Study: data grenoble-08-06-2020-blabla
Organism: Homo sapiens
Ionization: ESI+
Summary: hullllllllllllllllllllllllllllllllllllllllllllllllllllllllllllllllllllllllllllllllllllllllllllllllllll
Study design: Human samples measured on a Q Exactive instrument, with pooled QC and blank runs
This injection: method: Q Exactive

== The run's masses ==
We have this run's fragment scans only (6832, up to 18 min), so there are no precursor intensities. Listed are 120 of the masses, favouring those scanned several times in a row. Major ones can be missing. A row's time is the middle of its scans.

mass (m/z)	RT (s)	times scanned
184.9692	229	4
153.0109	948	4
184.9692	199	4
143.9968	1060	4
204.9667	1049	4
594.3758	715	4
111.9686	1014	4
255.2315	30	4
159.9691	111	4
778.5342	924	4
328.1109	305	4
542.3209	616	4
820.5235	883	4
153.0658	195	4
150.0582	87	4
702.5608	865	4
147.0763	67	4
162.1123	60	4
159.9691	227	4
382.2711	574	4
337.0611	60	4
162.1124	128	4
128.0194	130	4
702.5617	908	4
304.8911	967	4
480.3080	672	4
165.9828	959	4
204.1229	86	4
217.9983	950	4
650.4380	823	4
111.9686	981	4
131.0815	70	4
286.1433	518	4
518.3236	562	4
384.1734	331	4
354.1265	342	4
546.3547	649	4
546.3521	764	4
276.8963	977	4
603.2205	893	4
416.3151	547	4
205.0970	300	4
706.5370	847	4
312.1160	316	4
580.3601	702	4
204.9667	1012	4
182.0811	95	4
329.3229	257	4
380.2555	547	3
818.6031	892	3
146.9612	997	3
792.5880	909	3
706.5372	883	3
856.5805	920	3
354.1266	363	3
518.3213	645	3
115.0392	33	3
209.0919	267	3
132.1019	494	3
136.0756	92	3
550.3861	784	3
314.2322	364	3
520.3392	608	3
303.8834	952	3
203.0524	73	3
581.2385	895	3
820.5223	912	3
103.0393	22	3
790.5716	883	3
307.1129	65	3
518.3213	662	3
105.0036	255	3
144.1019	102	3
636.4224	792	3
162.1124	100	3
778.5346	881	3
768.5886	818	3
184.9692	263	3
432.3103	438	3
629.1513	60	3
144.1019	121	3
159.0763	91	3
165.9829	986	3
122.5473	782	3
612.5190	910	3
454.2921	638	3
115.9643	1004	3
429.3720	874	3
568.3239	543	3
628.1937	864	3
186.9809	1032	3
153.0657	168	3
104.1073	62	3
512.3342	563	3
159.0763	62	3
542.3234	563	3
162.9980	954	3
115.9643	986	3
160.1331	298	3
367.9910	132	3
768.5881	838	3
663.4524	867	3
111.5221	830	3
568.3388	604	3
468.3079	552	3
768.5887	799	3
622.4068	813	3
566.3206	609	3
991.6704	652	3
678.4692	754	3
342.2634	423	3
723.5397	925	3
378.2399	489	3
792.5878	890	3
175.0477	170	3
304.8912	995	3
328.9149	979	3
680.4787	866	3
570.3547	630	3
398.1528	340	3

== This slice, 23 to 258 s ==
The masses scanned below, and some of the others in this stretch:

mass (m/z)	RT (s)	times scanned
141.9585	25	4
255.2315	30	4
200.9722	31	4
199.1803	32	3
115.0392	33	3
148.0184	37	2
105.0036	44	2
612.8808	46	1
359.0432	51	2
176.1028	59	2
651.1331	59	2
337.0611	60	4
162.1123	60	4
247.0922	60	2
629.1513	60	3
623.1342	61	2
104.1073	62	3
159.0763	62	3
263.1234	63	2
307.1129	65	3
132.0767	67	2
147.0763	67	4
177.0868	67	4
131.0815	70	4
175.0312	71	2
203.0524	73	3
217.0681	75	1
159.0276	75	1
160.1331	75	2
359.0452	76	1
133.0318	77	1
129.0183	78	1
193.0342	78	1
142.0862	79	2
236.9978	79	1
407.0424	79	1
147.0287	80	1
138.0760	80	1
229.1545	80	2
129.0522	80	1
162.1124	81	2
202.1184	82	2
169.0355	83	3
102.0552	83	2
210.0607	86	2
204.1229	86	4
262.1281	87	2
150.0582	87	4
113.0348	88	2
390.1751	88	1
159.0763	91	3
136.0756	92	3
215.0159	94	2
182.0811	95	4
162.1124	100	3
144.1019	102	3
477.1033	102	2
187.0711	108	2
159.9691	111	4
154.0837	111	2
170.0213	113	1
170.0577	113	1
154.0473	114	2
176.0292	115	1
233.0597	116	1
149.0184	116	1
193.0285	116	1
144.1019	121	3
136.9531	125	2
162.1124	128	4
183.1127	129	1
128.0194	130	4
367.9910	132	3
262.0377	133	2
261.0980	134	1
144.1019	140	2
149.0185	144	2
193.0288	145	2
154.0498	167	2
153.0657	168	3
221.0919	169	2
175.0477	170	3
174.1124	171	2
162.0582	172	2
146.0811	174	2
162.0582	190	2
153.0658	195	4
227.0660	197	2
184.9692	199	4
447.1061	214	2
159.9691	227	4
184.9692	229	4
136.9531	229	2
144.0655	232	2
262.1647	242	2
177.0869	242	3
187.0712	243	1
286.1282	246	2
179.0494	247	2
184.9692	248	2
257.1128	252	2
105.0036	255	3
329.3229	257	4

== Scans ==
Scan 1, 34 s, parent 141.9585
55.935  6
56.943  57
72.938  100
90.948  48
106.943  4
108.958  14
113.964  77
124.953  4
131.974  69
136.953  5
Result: Reads as inorganic or metal-containing ion.

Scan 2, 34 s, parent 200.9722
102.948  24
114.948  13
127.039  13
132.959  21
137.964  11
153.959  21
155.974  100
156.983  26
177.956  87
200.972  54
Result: Reads as inorganic or metal-containing ion.

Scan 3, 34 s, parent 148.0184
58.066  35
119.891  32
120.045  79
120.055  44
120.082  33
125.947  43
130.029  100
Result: Reads as inorganic or metal-containing ion. This scan alone may not settle the call.

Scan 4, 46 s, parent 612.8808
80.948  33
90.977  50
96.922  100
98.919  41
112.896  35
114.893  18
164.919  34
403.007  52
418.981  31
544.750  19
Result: Reads as inorganic or metal-containing ion.

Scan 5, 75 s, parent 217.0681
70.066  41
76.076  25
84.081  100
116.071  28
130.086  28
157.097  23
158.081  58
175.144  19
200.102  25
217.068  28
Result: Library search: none. No confident formula.

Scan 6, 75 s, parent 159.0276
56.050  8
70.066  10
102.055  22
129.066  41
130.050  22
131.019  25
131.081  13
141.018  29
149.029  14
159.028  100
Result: Ion formula probably C5H4N4NaO+. This ion alone may not settle the call.

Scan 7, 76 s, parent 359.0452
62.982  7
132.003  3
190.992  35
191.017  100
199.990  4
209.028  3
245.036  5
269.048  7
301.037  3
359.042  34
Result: Likely Uric acid, O=c1[nH]c(=O)c2[nH]c(O)nc2[nH]1 (C5H4N4O3, [2M+Na]+). Class: Imidazopyrimidines. This ion alone may not settle the call.

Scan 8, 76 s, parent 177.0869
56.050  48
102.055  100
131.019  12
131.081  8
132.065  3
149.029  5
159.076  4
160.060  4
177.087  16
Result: Fragment formulas: 131.081 C5H11N2O2+, 102.055 C4H8NO2+, 56.050 C3H6N+. Likely Ethylenediaminediacetic acid, O=C(O)CNCCNCC(=O)O (C6H12N2O4, [M+H]+). Class: Carboxylic acids and derivatives.
Candidates for C6H12N2O4 [M+H]+, with the chance of each:
0.71 Ethylenediaminediacetic acid, O=C(O)CNCCNCC(=O)O
0.11 2-[2-aminoethyl(carboxymethyl)amino]acetic acid, NCCN(CC(=O)O)CC(=O)O
0.18 something else

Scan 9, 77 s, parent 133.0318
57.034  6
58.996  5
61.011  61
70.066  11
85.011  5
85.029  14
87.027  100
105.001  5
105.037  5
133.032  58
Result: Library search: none. No confident formula. Losses from the precursor: CH2O2 to 87.027, CH4S to 85.029. Small ions: 85.029 C4H5O2+, 57.034 C3H5O+.

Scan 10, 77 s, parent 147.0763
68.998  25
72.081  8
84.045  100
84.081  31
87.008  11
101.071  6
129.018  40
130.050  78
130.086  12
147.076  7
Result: Likely Glutamine, NC(=O)CCC(N)C(=O)O (C5H10N2O3, [M+H]+). Class: Carboxylic acids and derivatives.
Candidates for C5H10N2O3 [M+H]+, with the chance of each:
0.82 Glutamine, NC(=O)CCC(N)C(=O)O
0.04 [(1R)-1,4-diamino-4-oxobutyl] formate, NC(=O)CCC(N)OC=O
0.14 something else

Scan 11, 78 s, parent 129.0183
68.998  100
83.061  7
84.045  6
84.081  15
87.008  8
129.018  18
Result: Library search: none. No confident formula. Losses from the precursor: C2H4O2 to 68.998. Small ions: 87.008 C3H3O3+.

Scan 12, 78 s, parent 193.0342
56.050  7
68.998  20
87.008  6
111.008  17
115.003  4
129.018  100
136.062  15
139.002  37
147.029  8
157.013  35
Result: [M+H]+ of Citric acid (C6H8O7); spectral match. C(C(=O)O)C(O)(CC(=O)O)C(=O)O. (Carboxylic acids and derivatives)

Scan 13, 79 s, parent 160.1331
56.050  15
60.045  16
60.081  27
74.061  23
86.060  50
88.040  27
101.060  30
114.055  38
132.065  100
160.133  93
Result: Ion formula C8H18NO2+; adduct and structure open.

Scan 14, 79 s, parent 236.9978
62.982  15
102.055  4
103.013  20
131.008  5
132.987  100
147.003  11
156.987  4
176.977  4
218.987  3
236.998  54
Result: Elutes with scan 12, and together they fit one molecule, C6H8O7, as [M+H]+ there and [M+2Na-H]+ here. Going by this scan only: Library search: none. Formula candidates: C7H10O5PS+, score 0.13.

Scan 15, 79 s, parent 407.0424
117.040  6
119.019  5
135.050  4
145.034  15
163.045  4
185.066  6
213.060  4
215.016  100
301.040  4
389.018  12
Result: Elutes with scan 12, and together they fit one molecule, C6H8O7, as [M+H]+ there and [2M+Na]+ here. Likely Citric acid, O=C(O)CC(O)(CC(=O)O)C(=O)O (C6H8O7, [2M+Na]+). Class: Carboxylic acids and derivatives. This ion alone may not settle the call.

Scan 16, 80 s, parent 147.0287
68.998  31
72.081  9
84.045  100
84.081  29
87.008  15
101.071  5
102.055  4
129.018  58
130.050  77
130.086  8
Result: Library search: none. No confident formula. Losses from the precursor: H2O to 129.018, C2H4O2 to 87.008. Small ions: 87.008 C3H3O3+, 84.045 C4H6NO+. Commonly read as 84.045 (glutamate or glutamine fragment), though other structures fit.

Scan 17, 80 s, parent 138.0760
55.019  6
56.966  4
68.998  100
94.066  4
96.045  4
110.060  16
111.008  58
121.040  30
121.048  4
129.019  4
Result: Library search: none. No confident formula.

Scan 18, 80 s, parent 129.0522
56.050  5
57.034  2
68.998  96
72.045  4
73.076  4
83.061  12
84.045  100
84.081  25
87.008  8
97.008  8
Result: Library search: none. No confident formula. Small ions: 84.045 C4H6NO+, 83.061 C4H7N2+. Commonly read as 84.045 (glutamate or glutamine fragment), though other structures fit.

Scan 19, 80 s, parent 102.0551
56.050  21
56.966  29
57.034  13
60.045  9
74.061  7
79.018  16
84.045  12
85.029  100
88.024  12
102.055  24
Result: Likely formula C4H7NO2 ([M+H]+, ion C4H8NO2+).
Candidates for C4H7NO2 [M+H]+, with the chance of each:
0.13 Acetoacetamide, CC(=O)CC(N)=O
0.87 something else

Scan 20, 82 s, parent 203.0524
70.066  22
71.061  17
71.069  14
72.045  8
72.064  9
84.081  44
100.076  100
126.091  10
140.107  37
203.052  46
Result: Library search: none. No confident formula.

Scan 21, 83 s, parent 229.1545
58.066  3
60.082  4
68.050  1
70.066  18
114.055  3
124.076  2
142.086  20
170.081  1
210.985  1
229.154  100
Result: Likely Tmap, CC(C(=O)N1CCCC1C(=O)[O-])[N+](C)(C)C (C11H21N2O3, [M]+). Class: Carboxylic acids and derivatives.
Candidates for C11H20N2O3 [M]+, with the chance of each:
0.70 Tmap, CC(C(=O)N1CCCC1C(=O)[O-])[N+](C)(C)C
0.30 something else

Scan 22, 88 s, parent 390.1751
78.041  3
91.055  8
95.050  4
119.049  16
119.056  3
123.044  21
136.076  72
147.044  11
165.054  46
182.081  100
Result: Ion formula probably C17H28NO9+.

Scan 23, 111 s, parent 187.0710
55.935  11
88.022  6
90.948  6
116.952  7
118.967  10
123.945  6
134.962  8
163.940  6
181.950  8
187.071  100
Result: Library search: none. No confident formula.

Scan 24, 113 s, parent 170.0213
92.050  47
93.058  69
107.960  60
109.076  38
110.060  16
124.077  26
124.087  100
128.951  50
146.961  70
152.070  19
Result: Ion formula probably C5H9KNO3+. This ion alone may not settle the call.

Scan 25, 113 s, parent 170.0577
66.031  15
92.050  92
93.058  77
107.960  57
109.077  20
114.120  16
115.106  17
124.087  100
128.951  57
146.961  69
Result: Ion formula probably C6H13KNO2+. This ion alone may not settle the call.

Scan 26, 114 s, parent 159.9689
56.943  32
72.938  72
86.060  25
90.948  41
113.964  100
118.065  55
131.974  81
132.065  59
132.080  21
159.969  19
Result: Reads as inorganic or metal-containing ion.

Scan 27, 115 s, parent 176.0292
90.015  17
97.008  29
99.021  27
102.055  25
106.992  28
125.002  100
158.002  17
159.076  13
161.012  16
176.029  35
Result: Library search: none. No confident formula.

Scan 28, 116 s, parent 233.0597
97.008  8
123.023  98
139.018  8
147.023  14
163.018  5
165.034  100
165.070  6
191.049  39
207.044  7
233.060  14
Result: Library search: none. Formula candidates: C16H9O2+, score 0.88. Losses from the precursor: C2H2O to 191.049.

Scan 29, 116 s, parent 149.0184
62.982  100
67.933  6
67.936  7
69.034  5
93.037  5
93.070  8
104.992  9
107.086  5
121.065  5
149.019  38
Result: Reads as inorganic or metal-containing ion. This scan alone may not settle the call.

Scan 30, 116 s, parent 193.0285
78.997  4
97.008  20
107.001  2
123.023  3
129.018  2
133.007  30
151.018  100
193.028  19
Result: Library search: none. No confident formula. Losses from the precursor: C2H2O to 151.018, C2H4O2 to 133.007.

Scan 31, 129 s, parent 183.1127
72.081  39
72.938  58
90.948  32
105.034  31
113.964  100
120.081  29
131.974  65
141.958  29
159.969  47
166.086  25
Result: Ion formula probably C9H15N2O2+. This spectrum alone may not be enough to confirm it. Some main peaks are unassigned, so the spectrum may be mixed.

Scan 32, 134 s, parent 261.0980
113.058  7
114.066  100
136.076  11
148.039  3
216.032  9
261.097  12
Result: Peaks explained: 136.076 C8H10NO+, 114.066 C4H8N3O+. Likely formula C12H12N4O3 ([M+H]+, ion C12H13N4O3+).
Candidates for C12H12N4O3 [M+H]+, with the chance of each:
0.36 CN1C(N)=NC(=O)C1C1(O)C(=O)Nc2ccccc21
0.64 something else

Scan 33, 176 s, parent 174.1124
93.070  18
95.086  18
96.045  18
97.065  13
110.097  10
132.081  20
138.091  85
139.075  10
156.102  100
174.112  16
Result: Ion formula C8H16NO3+; adduct and structure open.

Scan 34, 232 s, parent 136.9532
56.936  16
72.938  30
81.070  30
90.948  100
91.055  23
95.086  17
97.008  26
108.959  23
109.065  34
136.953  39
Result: Reads as iron adduct ion (FeCH5O4+).

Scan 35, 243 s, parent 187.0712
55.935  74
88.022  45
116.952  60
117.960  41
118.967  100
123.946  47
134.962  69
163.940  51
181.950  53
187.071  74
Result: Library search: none. No confident formula.

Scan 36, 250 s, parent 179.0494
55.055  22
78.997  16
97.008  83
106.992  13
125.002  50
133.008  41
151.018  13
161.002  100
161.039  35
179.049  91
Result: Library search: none. No confident formula. Losses from the precursor: H2O to 161.039, C2H4 to 151.018, C2H6O to 133.008.

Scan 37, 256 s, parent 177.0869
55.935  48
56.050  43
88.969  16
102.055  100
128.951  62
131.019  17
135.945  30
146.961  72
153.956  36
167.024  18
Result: Assigned product ions: 102.055 C4H8NO2+, 56.050 C3H6N+. Tentatively Ethylenediaminediacetic acid, O=C(O)CNCCNCC(=O)O (C6H12N2O4, [M+H]+). Some main peaks are unassigned, so the spectrum may be mixed.

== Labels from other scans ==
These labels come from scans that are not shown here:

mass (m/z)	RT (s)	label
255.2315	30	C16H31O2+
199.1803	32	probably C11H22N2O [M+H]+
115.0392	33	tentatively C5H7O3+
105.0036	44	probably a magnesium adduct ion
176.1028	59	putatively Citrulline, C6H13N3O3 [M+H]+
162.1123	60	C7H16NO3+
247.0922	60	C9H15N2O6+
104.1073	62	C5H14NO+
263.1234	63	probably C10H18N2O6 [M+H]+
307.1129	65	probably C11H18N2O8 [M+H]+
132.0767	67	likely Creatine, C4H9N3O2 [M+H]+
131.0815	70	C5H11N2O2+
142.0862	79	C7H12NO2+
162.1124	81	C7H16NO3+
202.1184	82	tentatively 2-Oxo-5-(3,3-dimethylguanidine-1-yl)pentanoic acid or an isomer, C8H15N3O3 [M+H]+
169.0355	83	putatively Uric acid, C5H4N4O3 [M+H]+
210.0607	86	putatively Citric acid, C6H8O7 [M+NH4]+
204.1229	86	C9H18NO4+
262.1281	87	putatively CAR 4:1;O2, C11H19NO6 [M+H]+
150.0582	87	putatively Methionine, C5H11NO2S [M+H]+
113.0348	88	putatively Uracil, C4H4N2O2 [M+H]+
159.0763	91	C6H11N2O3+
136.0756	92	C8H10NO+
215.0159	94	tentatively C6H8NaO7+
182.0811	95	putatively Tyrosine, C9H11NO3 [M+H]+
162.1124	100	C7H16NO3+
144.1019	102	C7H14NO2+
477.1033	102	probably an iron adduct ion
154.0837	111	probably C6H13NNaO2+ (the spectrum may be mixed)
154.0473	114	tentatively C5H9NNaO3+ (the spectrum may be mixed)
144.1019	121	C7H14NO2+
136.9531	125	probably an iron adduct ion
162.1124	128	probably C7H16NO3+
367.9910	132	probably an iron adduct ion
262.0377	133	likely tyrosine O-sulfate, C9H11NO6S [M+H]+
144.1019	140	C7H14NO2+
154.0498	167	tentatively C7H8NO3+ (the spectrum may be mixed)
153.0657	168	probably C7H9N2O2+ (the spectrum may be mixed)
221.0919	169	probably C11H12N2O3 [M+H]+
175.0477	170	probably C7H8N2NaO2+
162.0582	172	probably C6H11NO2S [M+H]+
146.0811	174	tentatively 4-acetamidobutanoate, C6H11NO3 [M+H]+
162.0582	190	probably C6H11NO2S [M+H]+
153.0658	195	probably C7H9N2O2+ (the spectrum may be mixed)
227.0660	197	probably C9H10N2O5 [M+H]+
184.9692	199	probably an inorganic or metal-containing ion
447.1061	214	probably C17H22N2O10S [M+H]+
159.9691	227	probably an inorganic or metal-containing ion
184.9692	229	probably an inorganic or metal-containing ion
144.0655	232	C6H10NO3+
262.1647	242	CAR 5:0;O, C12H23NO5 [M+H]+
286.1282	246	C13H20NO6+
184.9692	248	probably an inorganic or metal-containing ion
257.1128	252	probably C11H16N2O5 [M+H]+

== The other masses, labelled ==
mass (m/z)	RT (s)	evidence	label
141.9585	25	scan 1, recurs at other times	probably an inorganic or metal-containing ion (perhaps background, or a peak's tail)
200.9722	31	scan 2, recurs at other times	probably an inorganic or metal-containing ion (perhaps background, or a peak's tail)
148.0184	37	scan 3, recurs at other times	probably an inorganic or metal-containing ion (perhaps background, or a peak's tail)
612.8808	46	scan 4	probably an inorganic or metal-containing ion
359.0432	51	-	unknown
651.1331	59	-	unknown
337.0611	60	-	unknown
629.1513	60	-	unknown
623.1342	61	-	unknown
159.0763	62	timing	probably [M+H-NH3]+ of the molecule that gives 176.1028 (putatively Citrulline)
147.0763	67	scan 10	likely Glutamine, C5H10N2O3 [M+H]+
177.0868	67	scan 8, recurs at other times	likely Ethylenediaminediacetic acid, C6H12N2O4 [M+H]+ (perhaps background, or a peak's tail)
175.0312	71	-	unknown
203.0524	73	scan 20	unknown
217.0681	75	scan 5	unknown
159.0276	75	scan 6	tentatively C5H4N4NaO+
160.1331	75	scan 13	C8H18NO2+
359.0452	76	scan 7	likely Uric acid, C5H4N4O3 [2M+Na]+
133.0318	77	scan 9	unknown
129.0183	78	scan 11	unknown
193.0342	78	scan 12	putatively Citric acid, C6H8O7 [M+H]+
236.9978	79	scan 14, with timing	probably [M+2Na-H]+ of the molecule that gives 193.0342 (putatively Citric acid)
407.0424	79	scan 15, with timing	probably [2M+Na]+ of the molecule that gives 193.0342 (putatively Citric acid)
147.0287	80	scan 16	unknown
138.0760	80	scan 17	unknown
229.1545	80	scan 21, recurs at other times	likely Tmap, C11H21N2O3 [M]+ (perhaps background, or a peak's tail)
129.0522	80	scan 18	unknown
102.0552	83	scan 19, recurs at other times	probably C4H7NO2 [M+H]+ (perhaps background, or a peak's tail)
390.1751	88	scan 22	tentatively C17H28NO9+
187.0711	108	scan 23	unknown
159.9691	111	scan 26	probably an inorganic or metal-containing ion
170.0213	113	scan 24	tentatively C5H9KNO3+
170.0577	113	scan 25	tentatively C6H13KNO2+
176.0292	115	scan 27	unknown
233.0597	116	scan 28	unknown
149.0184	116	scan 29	probably an inorganic or metal-containing ion
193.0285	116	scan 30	unknown
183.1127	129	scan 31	tentatively C9H15N2O2+ (the spectrum may be mixed)
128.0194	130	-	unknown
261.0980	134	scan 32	probably C12H12N4O3 [M+H]+
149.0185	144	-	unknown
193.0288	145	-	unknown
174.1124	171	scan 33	C8H16NO3+
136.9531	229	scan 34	probably an iron adduct ion
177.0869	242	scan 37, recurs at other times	tentatively Ethylenediaminediacetic acid, C6H12N2O4 [M+H]+ (the spectrum may be mixed) (perhaps background, or a peak's tail)
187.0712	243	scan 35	unknown
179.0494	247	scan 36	unknown
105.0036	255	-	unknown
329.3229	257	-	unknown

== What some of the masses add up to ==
- At 59 s, 2 masses probably come from one molecule, putatively Citrulline (C6H13N3O3): 176.1028 [M+H]+ and 159.0763 [M+H-NH3]+.
- At 78 s, 3 masses probably come from one molecule, putatively Citric acid (C6H8O7): 193.0342 [M+H]+, 236.9978 [M+2Na-H]+ and 407.0424 [2M+Na]+.